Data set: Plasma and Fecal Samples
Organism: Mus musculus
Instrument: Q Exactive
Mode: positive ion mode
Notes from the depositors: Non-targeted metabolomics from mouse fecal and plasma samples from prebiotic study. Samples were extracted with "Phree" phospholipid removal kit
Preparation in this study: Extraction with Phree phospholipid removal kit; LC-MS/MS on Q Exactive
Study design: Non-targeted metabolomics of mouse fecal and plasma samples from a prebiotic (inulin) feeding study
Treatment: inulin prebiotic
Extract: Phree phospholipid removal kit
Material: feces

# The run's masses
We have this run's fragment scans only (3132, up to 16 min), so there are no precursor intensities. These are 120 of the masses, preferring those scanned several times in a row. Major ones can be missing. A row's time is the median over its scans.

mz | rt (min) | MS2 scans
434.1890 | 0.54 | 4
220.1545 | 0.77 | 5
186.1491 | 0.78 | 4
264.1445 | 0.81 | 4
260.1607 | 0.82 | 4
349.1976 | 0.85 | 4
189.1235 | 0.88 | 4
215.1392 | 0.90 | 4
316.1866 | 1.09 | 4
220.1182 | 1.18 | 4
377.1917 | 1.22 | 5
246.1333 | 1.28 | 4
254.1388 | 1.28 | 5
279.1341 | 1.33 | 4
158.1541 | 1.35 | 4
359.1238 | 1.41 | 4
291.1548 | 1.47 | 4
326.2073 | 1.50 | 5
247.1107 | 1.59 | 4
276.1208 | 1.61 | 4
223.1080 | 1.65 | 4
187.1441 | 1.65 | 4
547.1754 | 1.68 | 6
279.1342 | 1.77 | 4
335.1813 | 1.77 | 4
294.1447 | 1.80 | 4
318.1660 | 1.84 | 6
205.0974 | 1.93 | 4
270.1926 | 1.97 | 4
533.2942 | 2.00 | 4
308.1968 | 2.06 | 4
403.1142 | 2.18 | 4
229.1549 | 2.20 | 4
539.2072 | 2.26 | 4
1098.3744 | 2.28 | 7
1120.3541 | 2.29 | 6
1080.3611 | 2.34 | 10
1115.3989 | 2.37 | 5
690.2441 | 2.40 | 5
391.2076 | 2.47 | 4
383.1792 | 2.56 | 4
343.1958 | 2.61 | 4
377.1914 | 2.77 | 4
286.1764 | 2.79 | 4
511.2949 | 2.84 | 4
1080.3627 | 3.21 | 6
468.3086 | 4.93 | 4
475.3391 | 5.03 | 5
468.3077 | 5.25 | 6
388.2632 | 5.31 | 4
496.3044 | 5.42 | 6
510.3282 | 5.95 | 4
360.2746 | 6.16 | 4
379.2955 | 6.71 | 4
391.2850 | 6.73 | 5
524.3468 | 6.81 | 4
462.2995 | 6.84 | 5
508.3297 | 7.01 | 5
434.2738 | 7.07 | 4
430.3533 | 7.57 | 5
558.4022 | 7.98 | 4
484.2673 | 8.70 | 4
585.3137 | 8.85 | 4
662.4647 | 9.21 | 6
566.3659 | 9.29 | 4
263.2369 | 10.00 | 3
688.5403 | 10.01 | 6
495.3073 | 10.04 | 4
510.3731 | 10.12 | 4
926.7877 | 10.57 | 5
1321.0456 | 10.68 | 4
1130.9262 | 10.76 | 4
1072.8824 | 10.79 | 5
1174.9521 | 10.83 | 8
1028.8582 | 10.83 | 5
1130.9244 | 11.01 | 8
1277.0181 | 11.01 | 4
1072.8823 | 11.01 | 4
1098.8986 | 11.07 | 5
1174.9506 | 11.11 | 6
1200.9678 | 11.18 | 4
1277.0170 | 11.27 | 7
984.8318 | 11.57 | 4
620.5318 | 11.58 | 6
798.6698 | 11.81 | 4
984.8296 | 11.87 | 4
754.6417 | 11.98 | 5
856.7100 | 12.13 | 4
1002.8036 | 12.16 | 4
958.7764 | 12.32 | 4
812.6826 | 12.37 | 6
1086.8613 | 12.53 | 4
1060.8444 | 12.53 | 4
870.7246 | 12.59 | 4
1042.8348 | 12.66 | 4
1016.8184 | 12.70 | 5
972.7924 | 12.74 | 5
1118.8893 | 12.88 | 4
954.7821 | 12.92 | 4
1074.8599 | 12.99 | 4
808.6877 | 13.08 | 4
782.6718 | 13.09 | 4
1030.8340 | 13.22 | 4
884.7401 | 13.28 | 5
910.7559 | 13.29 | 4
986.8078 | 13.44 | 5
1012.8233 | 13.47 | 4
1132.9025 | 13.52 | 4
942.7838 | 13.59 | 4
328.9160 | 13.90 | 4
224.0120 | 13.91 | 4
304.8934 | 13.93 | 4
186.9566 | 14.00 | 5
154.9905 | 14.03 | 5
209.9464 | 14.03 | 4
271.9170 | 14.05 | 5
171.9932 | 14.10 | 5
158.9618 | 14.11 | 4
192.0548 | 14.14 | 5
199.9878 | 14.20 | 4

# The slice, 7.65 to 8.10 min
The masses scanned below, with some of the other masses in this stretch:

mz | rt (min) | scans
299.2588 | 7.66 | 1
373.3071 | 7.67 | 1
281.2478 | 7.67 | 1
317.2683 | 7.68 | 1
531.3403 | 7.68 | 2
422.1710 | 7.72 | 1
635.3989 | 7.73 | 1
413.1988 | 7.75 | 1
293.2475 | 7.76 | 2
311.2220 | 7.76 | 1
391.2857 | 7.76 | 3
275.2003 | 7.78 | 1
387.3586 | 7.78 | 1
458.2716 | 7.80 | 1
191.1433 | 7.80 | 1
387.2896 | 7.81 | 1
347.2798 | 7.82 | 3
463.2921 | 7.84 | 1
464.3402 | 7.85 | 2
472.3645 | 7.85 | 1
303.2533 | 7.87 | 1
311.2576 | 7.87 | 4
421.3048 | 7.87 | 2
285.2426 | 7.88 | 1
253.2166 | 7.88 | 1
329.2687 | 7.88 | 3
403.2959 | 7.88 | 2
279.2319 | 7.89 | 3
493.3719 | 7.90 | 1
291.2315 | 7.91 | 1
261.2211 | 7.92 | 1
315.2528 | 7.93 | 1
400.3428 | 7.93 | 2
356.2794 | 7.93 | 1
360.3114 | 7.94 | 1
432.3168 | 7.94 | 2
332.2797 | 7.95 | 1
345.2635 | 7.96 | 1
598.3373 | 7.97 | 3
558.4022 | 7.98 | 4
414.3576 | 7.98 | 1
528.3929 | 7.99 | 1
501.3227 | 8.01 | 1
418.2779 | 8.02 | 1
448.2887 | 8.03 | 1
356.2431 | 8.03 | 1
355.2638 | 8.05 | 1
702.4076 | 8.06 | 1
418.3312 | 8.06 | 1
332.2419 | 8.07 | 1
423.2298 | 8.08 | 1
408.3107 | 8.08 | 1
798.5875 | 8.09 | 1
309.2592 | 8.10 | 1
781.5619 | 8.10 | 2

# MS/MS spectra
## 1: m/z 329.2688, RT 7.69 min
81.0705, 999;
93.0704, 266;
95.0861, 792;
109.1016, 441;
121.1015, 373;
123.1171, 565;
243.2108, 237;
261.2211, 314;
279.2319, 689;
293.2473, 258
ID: A weak lead: FA 18:1;O2 methyl ester, C19H36O4, [M+H]+. Estimated probability 0.69.
Peaks:
81.0705 C6H9+
93.0704 C7H9+
95.0861 C7H11+
109.1016 C8H13+
121.1015 C9H13+
123.1171 C9H15+
243.2108 C18H27+
261.2211 C18H29O+
279.2319 C18H31O2+
293.2473 C19H33O2+ (2 H2O lost)

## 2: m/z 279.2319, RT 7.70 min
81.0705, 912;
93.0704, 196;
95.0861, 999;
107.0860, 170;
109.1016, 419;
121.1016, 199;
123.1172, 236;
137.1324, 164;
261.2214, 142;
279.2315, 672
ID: Composition C18H31O2+; not identified further. Estimated probability 1.00. Class: Fatty Acyls.
Peaks:
81.0705 C6H9+
93.0704 C7H9+
95.0861 C7H11+
107.0860 C8H11+
109.1016 C8H13+
121.1016 C9H13+
123.1172 C9H15+
137.1324 C10H17+
261.2214 C18H29O+ (H2O lost)
279.2315 C18H31O2+ precursor

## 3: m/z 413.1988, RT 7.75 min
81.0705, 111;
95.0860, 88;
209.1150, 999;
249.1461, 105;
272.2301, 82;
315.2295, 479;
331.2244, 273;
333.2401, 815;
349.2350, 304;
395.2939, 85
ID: Likely formula C19H34O6S ([M+Na]+, ion C19H34NaO6S+). Estimated probability 0.73.
Peaks:
81.0705 C6H9+
95.0860 C7H11+
209.1150 C10H18NaO3+
249.1461 C13H22NaO3+
315.2295 C19H32NaO2+ (H2O4S lost)
331.2244 C19H32NaO3+ (H2O3S lost)
333.2401 C19H34NaO3+ (SO3 lost)
349.2350 C19H34NaO4+ (O2S lost)

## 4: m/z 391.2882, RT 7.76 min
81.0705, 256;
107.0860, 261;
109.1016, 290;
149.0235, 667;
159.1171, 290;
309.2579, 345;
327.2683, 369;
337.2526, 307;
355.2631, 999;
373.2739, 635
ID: Small ions: 159.1171 C12H15+, 109.1016 C8H13+, 107.0860 C8H11+, 81.0705 C6H9+.

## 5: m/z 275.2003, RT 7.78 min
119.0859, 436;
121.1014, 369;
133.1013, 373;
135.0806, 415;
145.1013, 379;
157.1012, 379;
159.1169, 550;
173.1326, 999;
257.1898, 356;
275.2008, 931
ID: Composition C18H27O2+; not identified further. Estimated probability 1.00. Class: Prenol lipids.
Peaks:
119.0859 C9H11+
121.1014 C9H13+
133.1013 C10H13+
135.0806 C9H11O+
145.1013 C11H13+
157.1012 C12H13+
159.1169 C12H15+
173.1326 C13H17+
257.1898 C18H25O+ (H2O lost)
275.2008 C18H27O2+ precursor

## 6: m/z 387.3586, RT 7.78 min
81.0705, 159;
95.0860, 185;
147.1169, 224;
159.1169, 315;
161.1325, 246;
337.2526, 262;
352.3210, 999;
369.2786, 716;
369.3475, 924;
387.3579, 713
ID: Likely formula C22H46N2O3 ([M+H]+, ion C22H47N2O3+). Estimated probability 0.81.
Peaks:
81.0705 C6H9+
95.0860 C7H11+
147.1169 C11H15+
159.1169 C12H15+
161.1325 C12H17+
352.3210 C22H42NO2+ (H2O + NH3 lost)
369.3475 C22H45N2O2+ (H2O lost)
387.3579 C22H47N2O3+ precursor

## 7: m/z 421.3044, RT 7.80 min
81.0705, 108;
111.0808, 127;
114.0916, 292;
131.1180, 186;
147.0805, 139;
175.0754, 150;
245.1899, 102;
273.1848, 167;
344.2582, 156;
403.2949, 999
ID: Likely formula C24H40N2O4 ([M+H]+, ion C24H41N2O4+). Estimated probability 0.81.
Peaks:
81.0705 C6H9+
111.0808 C7H11O+
114.0916 C6H12NO+
131.1180 C6H15N2O+
147.0805 C10H11O+
175.0754 C11H11O2+
245.1899 C17H25O+
273.1848 C18H25O2+
344.2582 C22H34NO2+ (C2H7NO2 lost)
403.2949 C24H39N2O3+ (H2O lost)

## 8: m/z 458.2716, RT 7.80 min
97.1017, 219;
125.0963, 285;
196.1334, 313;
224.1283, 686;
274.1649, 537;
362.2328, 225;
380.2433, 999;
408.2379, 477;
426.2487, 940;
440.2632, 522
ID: Formula candidates: C21H41NNaO8+, score 0.53. Top candidate: [M+Na]+ of C21H41NO8. Under C21H41NNaO8+: assigned product ions: 440.2632 C21H39NNaO7+, 426.2487 C20H37NNaO7+, 380.2433 C21H34NO5+, 362.2328 C21H32NO4+, 274.1649 C13H24NO5+, 224.1283 C12H18NO3+, 196.1334 C11H18NO2+, 125.0963 C8H13O+, 97.1017 C7H13+. Precursor loses H2O to 440.2632.

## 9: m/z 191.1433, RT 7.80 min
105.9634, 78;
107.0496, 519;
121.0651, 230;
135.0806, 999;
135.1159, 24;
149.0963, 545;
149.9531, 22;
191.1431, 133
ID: Composition C13H19O+; not identified further. Estimated probability 1.00.
Peaks:
107.0496 C7H7O+ (C6H12 lost)
121.0651 C8H9O+ (C5H10 lost)
135.0806 C9H11O+ (C4H8 lost)
149.0963 C10H13O+ (C3H6 lost)
191.1431 C13H19O+ precursor

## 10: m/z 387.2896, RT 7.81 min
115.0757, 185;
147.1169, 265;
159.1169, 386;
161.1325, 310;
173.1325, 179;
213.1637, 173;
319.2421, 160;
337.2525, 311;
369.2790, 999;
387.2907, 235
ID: Composition C25H39O3+; not identified further. Estimated probability 1.00.
Peaks:
115.0757 C6H11O2+
147.1169 C11H15+
159.1169 C12H15+
161.1325 C12H17+
173.1325 C13H17+
213.1637 C16H21+
319.2421 C24H31+
337.2525 C24H33O+
369.2790 C25H37O2+ (H2O lost)
387.2907 C25H39O3+ precursor

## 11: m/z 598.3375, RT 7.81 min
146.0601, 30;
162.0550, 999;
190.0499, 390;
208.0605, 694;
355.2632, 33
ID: Formula candidates: C34H48NO8+, score 0.88. Under C34H48NO8+: fragments: 208.0605 C10H10NO4+, 190.0499 C10H8NO3+, 162.0550 C9H8NO2+.

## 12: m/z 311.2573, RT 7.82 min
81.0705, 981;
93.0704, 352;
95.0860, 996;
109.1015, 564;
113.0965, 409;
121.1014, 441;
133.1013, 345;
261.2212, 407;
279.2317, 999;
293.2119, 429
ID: Level 3: related to FA 18:2;O, with +CH2 (+14.0157 Da). So [M+H]+ of C19H34O3. The formula is firmer than the structure.
Peaks:
81.0705 C6H9+
93.0704 C7H9+
95.0860 C7H11+
109.1015 C8H13+
113.0965 C7H13O+
121.1014 C9H13+
133.1013 C10H13+
261.2212 C18H29O+
279.2317 C18H31O2+ (CH4O lost)

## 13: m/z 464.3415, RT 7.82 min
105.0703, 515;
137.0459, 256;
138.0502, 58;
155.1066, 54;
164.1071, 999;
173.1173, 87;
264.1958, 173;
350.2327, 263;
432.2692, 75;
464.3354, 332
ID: Formula candidates: C24H50NO5S+, score 0.09. Small ions: 164.1071 C10H14NO+, 155.1066 C9H15O2+, 137.0459 C5H5N4O+, 105.0703 C8H9+.

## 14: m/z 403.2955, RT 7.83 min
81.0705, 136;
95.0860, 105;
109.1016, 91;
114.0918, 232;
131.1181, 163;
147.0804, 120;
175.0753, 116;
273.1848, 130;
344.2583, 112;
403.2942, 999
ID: Ion formula probably C24H39N2O3+. Another ion of the same compound would help confirm this. Estimated probability 0.85.
Peaks:
81.0705 C6H9+
95.0860 C7H11+
109.1016 C8H13+
114.0918 C6H12NO+
131.1181 C6H15N2O+
147.0804 C10H11O+
175.0753 C11H11O2+
273.1848 C18H25O2+
344.2583 C22H34NO2+ (C2H5NO lost)
403.2942 C24H39N2O3+ precursor

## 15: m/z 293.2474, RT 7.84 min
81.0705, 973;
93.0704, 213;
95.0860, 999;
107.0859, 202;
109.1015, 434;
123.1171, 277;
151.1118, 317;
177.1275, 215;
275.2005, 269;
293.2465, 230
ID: Composition C19H33O2+; not identified further. Estimated probability 1.00. Class: Fatty Acyls.
Peaks:
81.0705 C6H9+
93.0704 C7H9+
95.0860 C7H11+
107.0859 C8H11+
109.1015 C8H13+
123.1171 C9H15+
151.1118 C10H15O+
177.1275 C12H17O+
293.2465 C19H33O2+ precursor

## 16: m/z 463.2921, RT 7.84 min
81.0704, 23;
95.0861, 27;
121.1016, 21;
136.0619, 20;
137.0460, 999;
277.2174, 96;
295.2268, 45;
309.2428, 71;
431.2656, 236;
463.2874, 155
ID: Formula candidates: C24H39N4O5+, score 0.13. Precursor loses CH4O to 431.2656. Small ions: 137.0460 C5H5N4O+.

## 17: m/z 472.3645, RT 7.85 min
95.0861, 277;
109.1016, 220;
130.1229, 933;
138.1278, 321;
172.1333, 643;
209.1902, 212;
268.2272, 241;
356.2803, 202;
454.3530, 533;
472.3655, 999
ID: Formula C26H49NO6 ([M+H]+), rings plus double bonds: 3. No structure assigned.
Peaks:
95.0861 C7H11+
109.1016 C8H13+
130.1229 C7H16NO+
138.1278 C9H16N+
172.1333 C9H18NO2+
209.1902 C14H25O+
268.2272 C16H30NO2+
356.2803 C20H38NO4+
454.3530 C26H48NO5+ (H2O lost)
472.3655 C26H50NO6+ precursor

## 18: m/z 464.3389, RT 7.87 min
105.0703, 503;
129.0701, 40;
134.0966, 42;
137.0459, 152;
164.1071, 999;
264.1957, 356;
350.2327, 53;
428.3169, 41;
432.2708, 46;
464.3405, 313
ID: Ion formula probably C27H46NO5+. This scan alone may not settle the call. Estimated probability 0.59.
Peaks:
105.0703 C8H9+
129.0701 C10H9+
134.0966 C9H12N+
164.1071 C10H14NO+
264.1957 C16H26NO2+
350.2327 C20H32NO4+
428.3169 C27H42NO3+ (2 H2O lost)
464.3405 C27H46NO5+ precursor

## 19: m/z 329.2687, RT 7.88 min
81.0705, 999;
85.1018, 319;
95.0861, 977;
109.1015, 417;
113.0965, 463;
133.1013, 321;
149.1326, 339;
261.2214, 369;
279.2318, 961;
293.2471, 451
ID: A weak lead: FA 18:1;O2 methyl ester, C19H36O4, [M+H]+. Estimated probability 0.69.
Peaks:
81.0705 C6H9+
85.1018 C6H13+
95.0861 C7H11+
109.1015 C8H13+
113.0965 C7H13O+
133.1013 C10H13+
149.1326 C11H17+
261.2214 C18H29O+
279.2318 C18H31O2+
293.2471 C19H33O2+ (2 H2O lost)

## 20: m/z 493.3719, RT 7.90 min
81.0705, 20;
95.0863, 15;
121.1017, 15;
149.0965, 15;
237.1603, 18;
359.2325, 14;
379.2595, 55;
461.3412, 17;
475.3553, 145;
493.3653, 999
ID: Small ions: 149.0965 C10H13O+, 121.1017 C9H13+, 95.0863 C7H11+, 81.0705 C6H9+.

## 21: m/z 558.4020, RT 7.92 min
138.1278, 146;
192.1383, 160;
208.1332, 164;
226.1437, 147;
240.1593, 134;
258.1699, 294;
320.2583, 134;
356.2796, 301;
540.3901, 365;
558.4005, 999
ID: Formula candidates: C30H56NO8+, score 0.64. Top candidate: [M+H]+ of C30H55NO8. Under C30H56NO8+: assigned product ions: 540.3901 C30H54NO7+, 356.2796 C20H38NO4+, 320.2583 C20H34NO2+, 258.1699 C13H24NO4+, 240.1593 C13H22NO3+, 226.1437 C12H20NO3+, 208.1332 C12H18NO2+, 192.1383 C12H18NO+, 138.1278 C9H16N+.

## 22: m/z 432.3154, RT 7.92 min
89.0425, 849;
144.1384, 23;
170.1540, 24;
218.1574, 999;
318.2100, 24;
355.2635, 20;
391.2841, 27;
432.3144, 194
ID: Formula candidates: C23H46NO4S+, score 0.19.

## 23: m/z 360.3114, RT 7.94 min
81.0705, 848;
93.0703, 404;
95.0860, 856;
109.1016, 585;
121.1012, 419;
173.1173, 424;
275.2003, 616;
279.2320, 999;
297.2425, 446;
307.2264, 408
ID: Ion formula probably C20H42NO4+. Estimated probability 0.50.
Peaks:
81.0705 C6H9+
93.0703 C7H9+
95.0860 C7H11+
109.1016 C8H13+
121.1012 C9H13+
173.1173 C9H17O3+
279.2320 C18H31O2+
297.2425 C18H33O3+

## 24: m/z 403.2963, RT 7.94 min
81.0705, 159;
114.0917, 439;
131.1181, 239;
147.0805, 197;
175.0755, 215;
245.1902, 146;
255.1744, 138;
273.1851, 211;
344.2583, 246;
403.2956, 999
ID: Ion formula probably C24H39N2O3+. Estimated probability 0.52.
Peaks:
81.0705 C6H9+
114.0917 C6H12NO+
131.1181 C6H15N2O+
147.0805 C10H11O+
175.0755 C11H11O2+
245.1902 C17H25O+
255.1744 C18H23O+
273.1851 C18H25O2+
344.2583 C22H34NO2+ (C2H5NO lost)
403.2956 C24H39N2O3+ precursor

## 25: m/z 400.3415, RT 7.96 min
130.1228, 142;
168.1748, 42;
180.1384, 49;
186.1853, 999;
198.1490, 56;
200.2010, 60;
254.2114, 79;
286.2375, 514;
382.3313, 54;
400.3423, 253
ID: Composition C23H46NO4+; not identified further. Estimated probability 0.97.
Peaks:
130.1228 C7H16NO+
168.1748 C11H22N+
180.1384 C11H18NO+
186.1853 C11H24NO+
198.1490 C11H20NO2+
200.2010 C12H26NO+
254.2114 C15H28NO2+
286.2375 C16H32NO3+
382.3313 C23H44NO3+ (H2O lost)
400.3423 C23H46NO4+ precursor

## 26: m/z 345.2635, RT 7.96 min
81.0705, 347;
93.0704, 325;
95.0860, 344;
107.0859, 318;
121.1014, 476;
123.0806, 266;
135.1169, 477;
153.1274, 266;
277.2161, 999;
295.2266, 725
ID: A weak lead: FA 18:1;O3 methyl ester, C19H36O5, [M+H]+. Estimated probability 0.51.
Peaks:
81.0705 C6H9+
93.0704 C7H9+
95.0860 C7H11+
107.0859 C8H11+
121.1014 C9H13+
123.0806 C8H11O+
135.1169 C10H15+
153.1274 C10H17O+
277.2161 C18H29O2+
295.2266 C18H31O3+

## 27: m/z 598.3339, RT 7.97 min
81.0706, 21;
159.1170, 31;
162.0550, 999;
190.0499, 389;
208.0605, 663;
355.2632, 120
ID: Formula candidates: C27H53NO11P+, score 0.59; C32H49NNaO8+, score 0.16. Top candidate: [M+H]+ of C27H52NO11P. Under C27H53NO11P+: assigned product ions: 355.2632 C24H35O2+, 208.0605 C10H10NO4+, 190.0499 C10H8NO3+, 162.0550 C9H8NO2+.

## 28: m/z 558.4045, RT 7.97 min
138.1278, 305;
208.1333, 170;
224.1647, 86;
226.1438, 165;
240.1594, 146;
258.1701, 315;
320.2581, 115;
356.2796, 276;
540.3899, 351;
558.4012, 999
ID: Small ions: 138.1278 C9H16N+.

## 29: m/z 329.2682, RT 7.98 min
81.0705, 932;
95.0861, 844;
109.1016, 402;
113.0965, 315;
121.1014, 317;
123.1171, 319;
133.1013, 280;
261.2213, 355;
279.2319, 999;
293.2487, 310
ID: A weak lead: FA 18:1;O2 methyl ester, C19H36O4, [M+H]+. Estimated probability 0.69.
Peaks:
81.0705 C6H9+
95.0861 C7H11+
109.1016 C8H13+
113.0965 C7H13O+
121.1014 C9H13+
123.1171 C9H15+
133.1013 C10H13+
261.2213 C18H29O+
279.2319 C18H31O2+
293.2487 C19H33O2+ (2 H2O lost)

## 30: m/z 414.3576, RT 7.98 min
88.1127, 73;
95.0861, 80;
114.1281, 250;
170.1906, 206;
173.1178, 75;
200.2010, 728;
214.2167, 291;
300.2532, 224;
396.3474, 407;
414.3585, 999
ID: Composition C24H48NO4+; not identified further. Estimated probability 0.96.
Peaks:
88.1127 C5H14N+
95.0861 C7H11+
114.1281 C7H16N+
170.1906 C11H24N+
173.1178 C9H17O3+
200.2010 C12H26NO+
214.2167 C13H28NO+
300.2532 C17H34NO3+
396.3474 C24H46NO3+ (H2O lost)
414.3585 C24H48NO4+ precursor

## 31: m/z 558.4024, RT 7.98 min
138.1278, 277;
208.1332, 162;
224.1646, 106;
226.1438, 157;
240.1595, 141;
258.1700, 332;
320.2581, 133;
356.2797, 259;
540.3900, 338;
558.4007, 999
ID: Formula candidates: C30H56NO8+, score 0.61. Top candidate: [M+H]+ of C30H55NO8. Under C30H56NO8+: peaks explained: 540.3900 C30H54NO7+, 356.2797 C20H38NO4+, 320.2581 C20H34NO2+, 258.1700 C13H24NO4+, 240.1595 C13H22NO3+, 226.1438 C12H20NO3+, 224.1646 C13H22NO2+, 208.1332 C12H18NO2+, 138.1278 C9H16N+.

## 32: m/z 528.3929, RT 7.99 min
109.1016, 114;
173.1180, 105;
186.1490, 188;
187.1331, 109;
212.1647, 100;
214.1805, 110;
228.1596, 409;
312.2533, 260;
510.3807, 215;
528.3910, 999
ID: Small ions: 173.1180 C9H17O3+, 109.1016 C8H13+.

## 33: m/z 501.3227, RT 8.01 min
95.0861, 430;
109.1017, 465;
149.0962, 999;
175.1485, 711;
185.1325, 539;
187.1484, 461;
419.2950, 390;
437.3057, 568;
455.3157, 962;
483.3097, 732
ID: Likely formula C30H44O6 ([M+H]+, ion C30H45O6+). Estimated probability 0.81.
Peaks:
95.0861 C7H11+
109.1017 C8H13+
149.0962 C10H13O+
175.1485 C13H19+
185.1325 C14H17+
187.1484 C14H19+
419.2950 C29H39O2+
437.3057 C29H41O3+ (CH2O2 + H2O lost)
455.3157 C29H43O4+ (CH2O2 lost)
483.3097 C30H43O5+ (H2O lost)
Structure candidates for C30H44O6 [M+H]+, most likely first:
Diospyric acid a, C=C1CCC2(C(=O)O)CCC3(C)C(=CCC4C5(C)CCC(O)C(C)(C(=O)O)C5CCC43C)C2C1(C)O (7%)
CC1=C(C)C2C3=CCC4C5(C)CC(O)C(O)C(C)(C(=O)O)C5CCC4(C)C3(C)CCC2C(C(=O)O)C1 (3%)
none of these (90%)

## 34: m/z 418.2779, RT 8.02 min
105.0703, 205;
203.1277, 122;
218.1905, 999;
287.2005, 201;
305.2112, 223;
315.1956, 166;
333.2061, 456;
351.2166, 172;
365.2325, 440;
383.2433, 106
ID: Composition C21H40NO7+; not identified further. Estimated probability 0.95.
Peaks:
105.0703 C8H9+
203.1277 C10H19O4+
218.1905 C15H24N+
287.2005 C19H27O2+
305.2112 C19H29O3+
315.1956 C20H27O3+
333.2061 C20H29O4+
351.2166 C20H31O5+
365.2325 C21H33O5+ (2 H2O + NH3 lost)
383.2433 C21H35O6+ (H2O + NH3 lost)

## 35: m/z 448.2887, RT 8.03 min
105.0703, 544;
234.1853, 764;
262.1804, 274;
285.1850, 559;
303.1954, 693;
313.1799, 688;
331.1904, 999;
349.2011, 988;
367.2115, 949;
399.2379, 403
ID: Composition C22H42NO8+; not identified further. Estimated probability 0.99.
Peaks:
105.0703 C8H9+
234.1853 C15H24NO+
285.1850 C19H25O2+
303.1954 C19H27O3+
331.1904 C20H27O4+
349.2011 C20H29O5+
367.2115 C20H31O6+
399.2379 C21H35O7+

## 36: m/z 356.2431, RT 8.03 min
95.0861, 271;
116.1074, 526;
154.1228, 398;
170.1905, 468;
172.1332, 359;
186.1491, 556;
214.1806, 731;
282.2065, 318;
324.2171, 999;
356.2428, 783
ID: Likely formula C19H33NO5 ([M+H]+, ion C19H34NO5+). Estimated probability 0.78.
Peaks:
95.0861 C7H11+
116.1074 C6H14NO+
154.1228 C9H16NO+
170.1905 C11H24N+
172.1332 C9H18NO2+
186.1491 C10H20NO2+
214.1806 C12H24NO2+
282.2065 C16H28NO3+ (C3H6O2 lost)
324.2171 C18H30NO4+ (CH4O lost)
356.2428 C19H34NO5+ precursor

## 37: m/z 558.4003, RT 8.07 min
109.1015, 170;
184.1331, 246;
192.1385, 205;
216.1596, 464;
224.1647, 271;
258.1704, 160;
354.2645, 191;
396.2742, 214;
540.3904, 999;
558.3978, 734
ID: Level 4: C30H55NO8 | [M+H]+.
Peaks:
109.1015 C8H13+
184.1331 C10H18NO2+
192.1385 C12H18NO+
216.1596 C11H22NO3+
224.1647 C13H22NO2+
258.1704 C13H24NO4+
354.2645 C20H36NO4+
396.2742 C22H38NO5+
540.3904 C30H54NO7+ (H2O lost)
558.3978 C30H56NO8+ precursor

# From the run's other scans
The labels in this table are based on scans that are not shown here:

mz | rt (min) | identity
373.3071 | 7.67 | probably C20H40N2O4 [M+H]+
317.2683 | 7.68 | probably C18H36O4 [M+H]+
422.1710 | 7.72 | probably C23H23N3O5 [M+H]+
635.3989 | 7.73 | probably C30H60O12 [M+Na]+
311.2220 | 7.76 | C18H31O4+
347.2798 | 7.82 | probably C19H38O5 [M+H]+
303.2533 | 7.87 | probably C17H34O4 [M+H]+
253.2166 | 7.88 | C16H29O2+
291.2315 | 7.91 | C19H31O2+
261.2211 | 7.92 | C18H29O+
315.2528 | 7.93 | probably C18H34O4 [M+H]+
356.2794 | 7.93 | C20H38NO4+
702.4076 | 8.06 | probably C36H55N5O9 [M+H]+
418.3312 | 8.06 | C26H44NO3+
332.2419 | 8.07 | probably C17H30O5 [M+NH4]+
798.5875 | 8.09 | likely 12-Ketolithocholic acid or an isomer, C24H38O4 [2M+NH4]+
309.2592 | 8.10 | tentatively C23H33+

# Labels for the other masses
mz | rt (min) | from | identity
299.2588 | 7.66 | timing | probably [M+H-H2O]+ of the molecule that gives 317.2683 (C18H36O4)
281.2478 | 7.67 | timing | probably [M+H-2H2O]+ of the molecule that gives 317.2683 (C18H36O4)
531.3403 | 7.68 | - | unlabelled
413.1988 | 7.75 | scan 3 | probably C19H34O6S [M+Na]+
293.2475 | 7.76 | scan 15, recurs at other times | C19H33O2+ (perhaps background, or a peak's tail)
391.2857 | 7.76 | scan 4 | unlabelled
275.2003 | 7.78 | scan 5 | C18H27O2+
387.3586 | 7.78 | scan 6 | probably C22H46N2O3 [M+H]+
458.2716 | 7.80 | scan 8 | unlabelled
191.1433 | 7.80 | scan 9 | C13H19O+
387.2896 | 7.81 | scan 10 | C25H39O3+
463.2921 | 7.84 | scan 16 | unlabelled
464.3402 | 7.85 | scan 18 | tentatively C27H46NO5+
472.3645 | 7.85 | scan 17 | probably C26H49NO6 [M+H]+
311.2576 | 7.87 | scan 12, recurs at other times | probably C19H34O3 [M+H]+ (perhaps background, or a peak's tail)
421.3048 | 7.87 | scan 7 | probably C24H40N2O4 [M+H]+
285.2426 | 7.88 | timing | probably [M+H-H2O]+ of the molecule that gives 303.2533 (C17H34O4)
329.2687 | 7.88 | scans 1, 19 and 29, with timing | tentatively FA 18:1;O2 methyl ester, C19H36O4 [M+H]+, though it may just be [M+H-H2O]+ of the molecule that gives 347.2798 (C19H38O5)
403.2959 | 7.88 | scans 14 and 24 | tentatively C24H39N2O3+
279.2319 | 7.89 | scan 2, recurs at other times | C18H31O2+ (perhaps background, or a peak's tail)
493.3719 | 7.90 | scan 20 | unlabelled
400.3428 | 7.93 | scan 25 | C23H46NO4+
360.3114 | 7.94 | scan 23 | tentatively C20H42NO4+
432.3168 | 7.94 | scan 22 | unlabelled
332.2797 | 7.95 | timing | probably [M+NH4]+ of the molecule that gives 315.2528 (C18H34O4)
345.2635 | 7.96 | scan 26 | tentatively FA 18:1;O3 methyl ester, C19H36O5 [M+H]+
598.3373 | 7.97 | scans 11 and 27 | unlabelled
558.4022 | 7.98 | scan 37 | probably C30H55NO8 [M+H]+
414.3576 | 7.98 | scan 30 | C24H48NO4+
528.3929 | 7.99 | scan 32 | unlabelled
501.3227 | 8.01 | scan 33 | probably C30H44O6 [M+H]+
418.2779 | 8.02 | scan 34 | C21H40NO7+
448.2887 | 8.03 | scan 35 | C22H42NO8+
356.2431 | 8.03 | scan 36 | probably C19H33NO5 [M+H]+
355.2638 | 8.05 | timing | probably [M+H-2H2O]+ of the molecule that gives 798.5875 (likely 12-Ketolithocholic acid or an isomer)
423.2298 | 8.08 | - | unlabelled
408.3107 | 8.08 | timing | probably [M+NH4]+ of the molecule that gives 798.5875 (likely 12-Ketolithocholic acid or an isomer)
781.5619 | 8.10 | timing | probably [2M+H]+ of the molecule that gives 798.5875 (likely 12-Ketolithocholic acid or an isomer)

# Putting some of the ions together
- At 7.68 min, 3 masses probably come from one molecule, C18H36O4: 317.2683 [M+H]+, 299.2588 [M+H-H2O]+ and 281.2478 [M+H-2H2O]+.
- At 7.87 min, 2 masses probably come from one molecule, C17H34O4: 303.2533 [M+H]+ and 285.2426 [M+H-H2O]+.
- At 7.93 min, 2 masses probably come from one molecule, C18H34O4: 315.2528 [M+H]+ and 332.2797 [M+NH4]+.
- At 8.09 min, 4 masses probably come from one molecule, likely 12-Ketolithocholic acid or an isomer (C24H38O4): 798.5875 [2M+NH4]+, 408.3107 [M+NH4]+, 355.2638 [M+H-2H2O]+ and 781.5619 [2M+H]+.